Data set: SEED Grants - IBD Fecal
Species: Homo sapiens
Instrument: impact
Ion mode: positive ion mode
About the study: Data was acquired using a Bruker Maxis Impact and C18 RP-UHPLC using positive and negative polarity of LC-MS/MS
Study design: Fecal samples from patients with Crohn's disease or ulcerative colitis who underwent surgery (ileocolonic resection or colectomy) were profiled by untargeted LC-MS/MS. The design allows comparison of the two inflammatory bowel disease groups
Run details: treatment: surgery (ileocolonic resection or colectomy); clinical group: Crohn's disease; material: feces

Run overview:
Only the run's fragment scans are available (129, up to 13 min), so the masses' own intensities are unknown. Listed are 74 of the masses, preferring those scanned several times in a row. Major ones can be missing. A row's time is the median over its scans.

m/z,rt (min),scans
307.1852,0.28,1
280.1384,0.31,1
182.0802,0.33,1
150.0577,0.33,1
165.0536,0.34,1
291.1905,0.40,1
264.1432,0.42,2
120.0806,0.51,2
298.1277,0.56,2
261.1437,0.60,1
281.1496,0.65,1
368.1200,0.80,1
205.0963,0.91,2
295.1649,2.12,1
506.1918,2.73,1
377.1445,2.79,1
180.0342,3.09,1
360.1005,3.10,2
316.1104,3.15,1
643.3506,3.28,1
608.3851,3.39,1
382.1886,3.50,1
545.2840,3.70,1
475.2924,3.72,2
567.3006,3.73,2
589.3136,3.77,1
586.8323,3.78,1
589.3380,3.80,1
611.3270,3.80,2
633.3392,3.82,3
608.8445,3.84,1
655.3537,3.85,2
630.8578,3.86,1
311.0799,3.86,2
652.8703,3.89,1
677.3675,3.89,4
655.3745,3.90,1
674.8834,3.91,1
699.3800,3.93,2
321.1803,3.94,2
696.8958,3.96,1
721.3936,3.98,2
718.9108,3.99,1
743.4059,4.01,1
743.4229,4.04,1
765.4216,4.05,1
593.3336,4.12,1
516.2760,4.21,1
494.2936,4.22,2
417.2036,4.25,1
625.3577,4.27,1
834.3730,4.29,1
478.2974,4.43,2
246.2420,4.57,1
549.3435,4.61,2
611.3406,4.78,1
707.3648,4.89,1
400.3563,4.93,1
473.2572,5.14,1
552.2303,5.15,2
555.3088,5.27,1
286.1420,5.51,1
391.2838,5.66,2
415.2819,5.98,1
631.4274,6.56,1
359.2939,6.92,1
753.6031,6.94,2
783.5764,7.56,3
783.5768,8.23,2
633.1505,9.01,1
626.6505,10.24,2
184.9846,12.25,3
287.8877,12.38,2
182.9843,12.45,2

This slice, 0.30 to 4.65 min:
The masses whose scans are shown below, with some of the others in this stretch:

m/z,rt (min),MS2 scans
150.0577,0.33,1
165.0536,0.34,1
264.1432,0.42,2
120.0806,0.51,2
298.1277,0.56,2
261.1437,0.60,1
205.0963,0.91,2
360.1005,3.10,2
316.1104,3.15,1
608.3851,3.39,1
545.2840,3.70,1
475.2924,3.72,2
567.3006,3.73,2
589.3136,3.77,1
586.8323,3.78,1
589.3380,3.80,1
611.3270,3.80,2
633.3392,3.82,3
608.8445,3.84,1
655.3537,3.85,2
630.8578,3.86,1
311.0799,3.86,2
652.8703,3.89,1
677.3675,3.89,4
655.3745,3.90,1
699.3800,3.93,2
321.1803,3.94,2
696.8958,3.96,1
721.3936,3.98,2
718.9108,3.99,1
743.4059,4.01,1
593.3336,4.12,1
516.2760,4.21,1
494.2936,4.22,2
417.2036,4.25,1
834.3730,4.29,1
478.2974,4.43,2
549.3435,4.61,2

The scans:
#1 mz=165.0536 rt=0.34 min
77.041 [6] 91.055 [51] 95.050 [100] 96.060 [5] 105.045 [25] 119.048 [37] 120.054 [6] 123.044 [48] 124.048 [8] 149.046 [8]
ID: Composition C9H9O3+; not identified further. A better scan would help confirm this. Estimated probability 0.93.
Assigned peaks: 91.055 C7H7+; 119.048 C8H7O+; 123.044 C7H7O2+

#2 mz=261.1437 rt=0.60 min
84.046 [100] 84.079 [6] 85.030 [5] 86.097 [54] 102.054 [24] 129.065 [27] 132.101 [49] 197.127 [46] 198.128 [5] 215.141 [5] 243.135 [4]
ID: Ion formula probably C11H21N2O5+. A better scan would help confirm this.

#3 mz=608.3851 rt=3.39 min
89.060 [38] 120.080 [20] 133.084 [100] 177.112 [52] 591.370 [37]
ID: Likely HO-PEG13-OH, OCCOCCOCCOCCOCCOCCOCCOCCOCCOCCOCCOCCOCCO (C26H54O14, [M+NH4]+). Some main peaks are unassigned, so the spectrum may be mixed.

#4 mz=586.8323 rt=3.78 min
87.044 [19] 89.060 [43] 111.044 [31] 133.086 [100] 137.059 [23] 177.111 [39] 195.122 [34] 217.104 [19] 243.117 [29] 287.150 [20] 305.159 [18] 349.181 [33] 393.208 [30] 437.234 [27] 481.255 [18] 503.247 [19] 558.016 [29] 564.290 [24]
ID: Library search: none. No confident formula. Small ions: 89.060 C4H9O2+, 87.044 C4H7O2+. Commonly read as 89.060 (polyethylene glycol unit), though other structures fit.

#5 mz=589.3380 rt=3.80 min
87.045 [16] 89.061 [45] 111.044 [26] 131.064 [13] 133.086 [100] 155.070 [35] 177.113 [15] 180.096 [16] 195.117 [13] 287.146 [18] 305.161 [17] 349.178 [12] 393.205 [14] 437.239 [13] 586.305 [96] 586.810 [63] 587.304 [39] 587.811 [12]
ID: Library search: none. No confident formula. Small ions: 111.044 C6H7O2+, 87.045 C4H7O2+.

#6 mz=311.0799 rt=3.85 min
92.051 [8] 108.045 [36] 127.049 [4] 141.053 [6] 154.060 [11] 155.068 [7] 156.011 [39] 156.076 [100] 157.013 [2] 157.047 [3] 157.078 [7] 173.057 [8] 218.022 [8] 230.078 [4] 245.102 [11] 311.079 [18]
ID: Likely Sulfadimethoxine, COc1cc(NS(=O)(=O)c2ccc(N)cc2)nc(OC)n1 (C12H14N4O4S, [M+H]+). Estimated probability 0.79. Likely class: Benzene and substituted derivatives.
Assigned peaks: 108.045 C6H6NO+; 127.049 C5H7N2O2+; 154.060 C6H8N3O2+ from *Nc1cc(OC)nc(OC)n1; 156.011 C6H6NO2S+ from *S(=O)(=O)c1ccc(N)cc1; 156.076 C6H10N3O2+ from *Nc1cc(OC)nc(OC)n1; 218.022 C6H8N3O4S+ from *S(=O)(=O)Nc1cc(OC)nc(OC)n1; 245.102 C12H13N4O2+; 311.079 C12H15N4O4S+ precursor
Chance of each structure for C12H14N4O4S [M+H]+: Sulfadimethoxine, COc1cc(NS(=O)(=O)c2ccc(N)cc2)nc(OC)n1 0.79; sulphamoprine, COc1cc(OC)nc(NS(=O)(=O)c2ccc(N)cc2)n1 0.09; Sulfadoxine, COc1ncnc(NS(=O)(=O)c2ccc(N)cc2)c1OC 0.05; not listed 0.07

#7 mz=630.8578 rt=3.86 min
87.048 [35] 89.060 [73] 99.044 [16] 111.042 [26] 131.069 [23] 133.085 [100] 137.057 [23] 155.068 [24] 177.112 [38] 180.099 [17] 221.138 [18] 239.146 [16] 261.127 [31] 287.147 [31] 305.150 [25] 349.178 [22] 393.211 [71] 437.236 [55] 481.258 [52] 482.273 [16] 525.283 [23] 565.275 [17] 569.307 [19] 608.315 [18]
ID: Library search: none. No confident formula. Small ions: 99.044 C5H7O2+, 89.060 C4H9O2+. Commonly read as 89.060 (polyethylene glycol unit), though other structures fit.

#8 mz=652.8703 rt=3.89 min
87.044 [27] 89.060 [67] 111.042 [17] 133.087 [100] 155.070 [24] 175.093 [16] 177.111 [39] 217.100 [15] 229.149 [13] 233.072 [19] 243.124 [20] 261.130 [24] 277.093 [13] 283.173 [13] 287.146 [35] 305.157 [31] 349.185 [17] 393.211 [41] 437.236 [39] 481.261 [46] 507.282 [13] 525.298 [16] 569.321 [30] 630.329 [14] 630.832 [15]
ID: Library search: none. No confident formula. Small ions: 89.060 C4H9O2+, 87.044 C4H7O2+. Commonly read as 89.060 (polyethylene glycol unit), though other structures fit.

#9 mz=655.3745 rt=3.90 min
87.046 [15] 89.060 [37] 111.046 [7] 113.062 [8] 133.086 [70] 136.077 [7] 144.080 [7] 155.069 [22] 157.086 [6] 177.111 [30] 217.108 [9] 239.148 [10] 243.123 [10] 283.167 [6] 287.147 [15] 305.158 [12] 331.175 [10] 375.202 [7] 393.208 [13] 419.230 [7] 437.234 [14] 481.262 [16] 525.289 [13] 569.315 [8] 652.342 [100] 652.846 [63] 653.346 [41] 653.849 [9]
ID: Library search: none. No confident formula. Small ions: 157.086 C8H13O3+, 144.080 C10H10N+, 89.060 C4H9O2+. Commonly read as 89.060 (polyethylene glycol unit), though other structures fit.

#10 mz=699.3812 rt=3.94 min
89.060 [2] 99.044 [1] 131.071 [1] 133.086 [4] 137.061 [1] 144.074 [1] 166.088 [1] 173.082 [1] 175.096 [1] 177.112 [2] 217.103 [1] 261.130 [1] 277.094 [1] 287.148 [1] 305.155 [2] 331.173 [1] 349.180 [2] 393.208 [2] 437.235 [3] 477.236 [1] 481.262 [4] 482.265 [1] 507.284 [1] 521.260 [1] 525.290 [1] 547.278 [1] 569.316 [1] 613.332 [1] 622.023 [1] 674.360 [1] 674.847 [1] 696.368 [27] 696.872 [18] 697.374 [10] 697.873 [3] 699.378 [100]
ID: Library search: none. No confident formula. Small ions: 133.086 C6H13O3+, 89.060 C4H9O2+. Commonly read as 133.086 (polyethylene glycol unit), though other structures fit.

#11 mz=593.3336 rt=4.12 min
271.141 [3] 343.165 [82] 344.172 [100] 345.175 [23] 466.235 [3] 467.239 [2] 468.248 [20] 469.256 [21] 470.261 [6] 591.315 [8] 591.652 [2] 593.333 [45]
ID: Ion C33H45N4O6+, likely [M+H]+ of C33H44N4O6; structure open. Estimated probability 0.88. Likely class: Tetrapyrroles and derivatives.
Assigned peaks: 343.165 C19H23N2O4+; 344.172 C19H24N2O4+•; 468.248 C26H34N3O5+; 469.256 C28H37O6+; 593.333 C33H45N4O6+ precursor
Chance of each structure for C33H44N4O6 [M+H]+: CCC1=C(C)C(=O)NC1CC1=NC(=Cc2[nH]c(CC3NC(=O)C(CC)C3C)c(C)c2CCC(=O)O)C(CCC(=O)O)=C1C (in silico) 0.12; CCC=C(C)C(Cc1[nH]c(C=C2N=C(CC3NC(=O)C(C)=C3CC)C(C)=C2CCC(=O)O)c(CCC(=O)O)c1C)NC=O 0.04; not listed 0.84

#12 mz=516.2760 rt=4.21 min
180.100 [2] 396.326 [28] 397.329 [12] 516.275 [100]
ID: Ion formula probably C27H43NNaO5S+. This ion alone may not settle the call.

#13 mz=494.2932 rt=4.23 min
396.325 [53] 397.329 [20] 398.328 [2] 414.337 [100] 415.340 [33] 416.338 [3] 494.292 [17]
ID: Ion C27H44NO5S+, likely [M+H]+ of C27H43NO5S; structure open. Estimated probability 0.81.
Assigned peaks: 396.325 C27H42NO+; 414.337 C27H44NO2+; 494.292 C27H44NO5S+ precursor

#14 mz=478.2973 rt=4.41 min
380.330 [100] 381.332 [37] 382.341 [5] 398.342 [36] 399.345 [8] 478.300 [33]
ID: Ion formula probably C27H44NO4S+. Estimated probability 0.63. Likely class: Steroids and steroid derivatives.
Assigned peaks: 380.330 C27H42N+; 398.342 C27H44NO+; 478.300 C27H44NO4S+ precursor

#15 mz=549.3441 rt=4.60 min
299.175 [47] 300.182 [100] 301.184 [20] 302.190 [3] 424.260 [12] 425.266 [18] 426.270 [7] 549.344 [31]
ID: Ion C32H45N4O4+, likely [M+H]+ of C32H44N4O4; structure open. Estimated probability 0.87. Likely class: Tetrapyrroles and derivatives. A better scan would help confirm this.
Assigned peaks: 299.175 C18H23N2O2+; 300.182 C18H24N2O2+•; 425.266 C27H37O4+; 549.344 C32H45N4O4+ precursor

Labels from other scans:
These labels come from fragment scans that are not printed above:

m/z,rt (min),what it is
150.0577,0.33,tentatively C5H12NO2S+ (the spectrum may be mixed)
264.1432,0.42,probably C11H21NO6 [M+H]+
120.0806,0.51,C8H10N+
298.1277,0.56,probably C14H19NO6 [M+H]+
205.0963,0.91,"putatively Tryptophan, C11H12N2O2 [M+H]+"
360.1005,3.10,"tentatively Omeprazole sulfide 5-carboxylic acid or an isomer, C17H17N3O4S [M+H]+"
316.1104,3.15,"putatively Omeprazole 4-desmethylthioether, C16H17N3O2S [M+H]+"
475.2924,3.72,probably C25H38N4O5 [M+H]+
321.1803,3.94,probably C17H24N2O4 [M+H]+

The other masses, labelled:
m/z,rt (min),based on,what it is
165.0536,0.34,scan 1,probably C9H9O3+
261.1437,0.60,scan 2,tentatively C11H21N2O5+
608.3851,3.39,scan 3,"likely HO-PEG13-OH, C26H54O14 [M+NH4]+ (the spectrum may be mixed), usually a lab contaminant"
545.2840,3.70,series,"likely an ethoxylated polymer, in a series 44.026 Da apart in neutral mass"
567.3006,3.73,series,"likely an ethoxylated polymer, in a series 44.026 Da apart in neutral mass"
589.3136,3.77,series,"likely an ethoxylated polymer, in a series 44.026 Da apart in neutral mass"
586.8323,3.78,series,"likely an ethoxylated polymer, in a series 44.026 Da apart in neutral mass"
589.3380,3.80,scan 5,unknown
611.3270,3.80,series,"likely an ethoxylated polymer, in a series 44.026 Da apart in neutral mass"
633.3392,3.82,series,"likely an ethoxylated polymer, in a series 44.026 Da apart in neutral mass"
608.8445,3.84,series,"likely an ethoxylated polymer, in a series 44.026 Da apart in neutral mass"
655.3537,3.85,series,"likely an ethoxylated polymer, in a series 44.026 Da apart in neutral mass"
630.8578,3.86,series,"likely an ethoxylated polymer, in a series 44.026 Da apart in neutral mass"
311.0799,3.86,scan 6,"likely Sulfadimethoxine, C12H14N4O4S [M+H]+, often an added standard"
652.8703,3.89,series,"likely an ethoxylated polymer, in a series 44.026 Da apart in neutral mass"
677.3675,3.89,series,"likely an ethoxylated polymer, in a series 44.026 Da apart in neutral mass"
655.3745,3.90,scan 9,unknown
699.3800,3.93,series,"likely an ethoxylated polymer, in a series 44.026 Da apart in neutral mass"
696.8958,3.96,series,"likely an ethoxylated polymer, in a series 44.026 Da apart in neutral mass"
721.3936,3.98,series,"likely an ethoxylated polymer, in a series 44.026 Da apart in neutral mass"
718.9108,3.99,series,"likely an ethoxylated polymer, in a series 44.026 Da apart in neutral mass"
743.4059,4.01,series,"likely an ethoxylated polymer, in a series 44.026 Da apart in neutral mass"
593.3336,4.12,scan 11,probably C33H44N4O6 [M+H]+
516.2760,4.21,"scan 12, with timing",probably [M+Na]+ of the molecule that gives 494.2936 (C27H43NO5S)
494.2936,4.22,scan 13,probably C27H43NO5S [M+H]+
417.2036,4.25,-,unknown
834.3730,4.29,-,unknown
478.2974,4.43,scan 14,tentatively C27H44NO4S+
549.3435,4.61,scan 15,probably C32H44N4O4 [M+H]+

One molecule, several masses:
- At 4.22 min, 2 masses probably come from one molecule, C27H43NO5S: 494.2936 [M+H]+ and 516.2760 [M+Na]+.